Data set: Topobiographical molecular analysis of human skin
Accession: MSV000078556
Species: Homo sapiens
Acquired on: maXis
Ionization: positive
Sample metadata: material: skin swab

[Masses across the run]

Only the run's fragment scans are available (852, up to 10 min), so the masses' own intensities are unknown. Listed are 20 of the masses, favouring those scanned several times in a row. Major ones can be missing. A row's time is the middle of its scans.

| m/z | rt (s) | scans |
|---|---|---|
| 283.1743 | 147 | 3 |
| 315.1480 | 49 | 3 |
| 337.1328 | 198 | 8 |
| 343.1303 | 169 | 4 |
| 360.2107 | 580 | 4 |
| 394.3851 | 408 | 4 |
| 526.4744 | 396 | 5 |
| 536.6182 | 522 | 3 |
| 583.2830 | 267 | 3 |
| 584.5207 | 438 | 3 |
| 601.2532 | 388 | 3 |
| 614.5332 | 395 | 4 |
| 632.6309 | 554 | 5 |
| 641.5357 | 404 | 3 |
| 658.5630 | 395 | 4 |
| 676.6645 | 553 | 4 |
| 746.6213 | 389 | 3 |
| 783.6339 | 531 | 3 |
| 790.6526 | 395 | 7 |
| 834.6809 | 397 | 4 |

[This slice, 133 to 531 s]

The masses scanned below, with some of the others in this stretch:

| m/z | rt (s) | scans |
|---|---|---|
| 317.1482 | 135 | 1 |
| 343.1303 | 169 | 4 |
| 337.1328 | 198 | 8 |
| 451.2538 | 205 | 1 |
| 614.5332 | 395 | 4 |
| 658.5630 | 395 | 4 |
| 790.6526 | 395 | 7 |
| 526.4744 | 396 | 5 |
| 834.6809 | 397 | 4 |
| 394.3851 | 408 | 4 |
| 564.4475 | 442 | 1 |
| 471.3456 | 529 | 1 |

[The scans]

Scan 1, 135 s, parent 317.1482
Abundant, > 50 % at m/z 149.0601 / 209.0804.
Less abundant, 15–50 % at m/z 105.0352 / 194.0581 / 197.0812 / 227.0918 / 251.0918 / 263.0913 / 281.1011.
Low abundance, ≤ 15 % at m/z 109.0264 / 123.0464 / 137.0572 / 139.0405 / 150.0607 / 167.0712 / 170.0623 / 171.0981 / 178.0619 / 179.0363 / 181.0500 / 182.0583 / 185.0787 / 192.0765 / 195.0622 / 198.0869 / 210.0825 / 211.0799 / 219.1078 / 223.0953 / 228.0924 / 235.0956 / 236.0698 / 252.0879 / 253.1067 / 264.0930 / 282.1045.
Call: Ion formula probably C17H21N2O4+. (p = 0.56).
Peak assignments:
- 236.0698 C15H10NO2+
- 235.0956 C13H15O4+ (loss of C4H6N2)
- 223.0953 C12H15O4+ (loss of C5H6N2)
- 209.0804 C11H13O4+
- 197.0812 C10H13O4+
- 185.0787 C9H13O4+
- 182.0583 C12H8NO+
- 181.0500 C9H9O4+
- 149.0601 C9H9O2+
- 137.0572 C8H9O2+
- 109.0264 C6H5O2+

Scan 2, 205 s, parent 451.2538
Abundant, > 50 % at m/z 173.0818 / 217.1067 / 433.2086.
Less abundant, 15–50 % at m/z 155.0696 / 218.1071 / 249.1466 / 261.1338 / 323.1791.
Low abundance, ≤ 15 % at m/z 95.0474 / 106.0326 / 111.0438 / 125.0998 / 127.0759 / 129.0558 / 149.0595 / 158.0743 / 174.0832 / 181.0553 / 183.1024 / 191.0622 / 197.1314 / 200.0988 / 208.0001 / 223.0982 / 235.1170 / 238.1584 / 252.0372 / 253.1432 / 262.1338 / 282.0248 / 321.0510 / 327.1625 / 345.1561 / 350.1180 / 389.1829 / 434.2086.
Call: Ion formula probably C21H39O10+. (p = 0.59).
Chance of each structure for C21H38O10 [M+H]+:
- CC(C)(C)OC(=O)CCOCCOCCOCCOCCOC(=O)CCCCC(=O)O: 15%
- O=C(O)CCCCC(=O)OCCOCCOCCOCCOCCOC1CCCCO1: 7%
- C=CCOCCOCCOCCOCCOCCOCCOC(=O)CCCCC(=O)O: 4%
- other: 74%
Peak assignments:
- 389.1829 C18H29O9+
- 327.1625 C13H27O9+
- 261.1338 C12H21O6+
- 235.1170 C10H19O6+
- 217.1067 C10H17O5+
- 197.1314 C15H17+
- 183.1024 C10H15O3+
- 173.0818 C8H13O4+
- 155.0696 C8H11O3+
- 149.0595 C9H9O2+
- 127.0759 C7H11O2+
- 111.0438 C6H7O2+
- 95.0474 C6H7O+

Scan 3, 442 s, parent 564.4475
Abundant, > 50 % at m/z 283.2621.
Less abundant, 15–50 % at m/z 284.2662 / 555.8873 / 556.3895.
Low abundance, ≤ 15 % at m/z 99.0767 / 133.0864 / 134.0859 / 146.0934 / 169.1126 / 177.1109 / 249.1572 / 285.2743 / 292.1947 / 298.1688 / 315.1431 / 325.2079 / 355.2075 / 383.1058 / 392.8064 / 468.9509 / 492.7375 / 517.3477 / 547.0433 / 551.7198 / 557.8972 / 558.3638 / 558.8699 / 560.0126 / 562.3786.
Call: Ion formula probably C30H62NO8+. (p = 0.58).
Peak assignments:
- 285.2743 C18H37O2+
- 283.2621 C18H35O2+

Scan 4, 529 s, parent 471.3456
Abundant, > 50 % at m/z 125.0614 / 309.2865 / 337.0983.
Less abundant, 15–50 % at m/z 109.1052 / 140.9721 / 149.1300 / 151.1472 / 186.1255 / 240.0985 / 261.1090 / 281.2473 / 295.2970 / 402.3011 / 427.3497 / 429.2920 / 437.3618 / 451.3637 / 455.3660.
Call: Ion formula probably C28H48NaO4+. Another ion of the same compound would help confirm this.

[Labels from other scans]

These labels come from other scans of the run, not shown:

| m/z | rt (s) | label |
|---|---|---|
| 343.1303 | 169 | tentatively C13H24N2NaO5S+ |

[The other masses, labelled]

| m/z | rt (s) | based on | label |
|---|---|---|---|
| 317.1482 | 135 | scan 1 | tentatively C17H21N2O4+ |
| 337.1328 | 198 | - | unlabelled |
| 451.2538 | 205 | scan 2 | tentatively C21H39O10+ |
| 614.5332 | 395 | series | probably a PEG-type polymer or detergent, one of a series 44.026 Da apart in neutral mass |
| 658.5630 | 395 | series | probably a PEG-type polymer or detergent, one of a series 44.026 Da apart in neutral mass |
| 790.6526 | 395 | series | probably a PEG-type polymer or detergent, one of a series 44.026 Da apart in neutral mass |
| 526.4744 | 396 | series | probably a PEG-type polymer or detergent, one of a series 44.026 Da apart in neutral mass |
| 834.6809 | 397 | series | probably a PEG-type polymer or detergent, one of a series 44.026 Da apart in neutral mass |
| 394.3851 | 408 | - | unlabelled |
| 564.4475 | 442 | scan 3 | tentatively C30H62NO8+, in a PEG-type series, so probably a contaminant |
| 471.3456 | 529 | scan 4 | tentatively C28H48NaO4+ |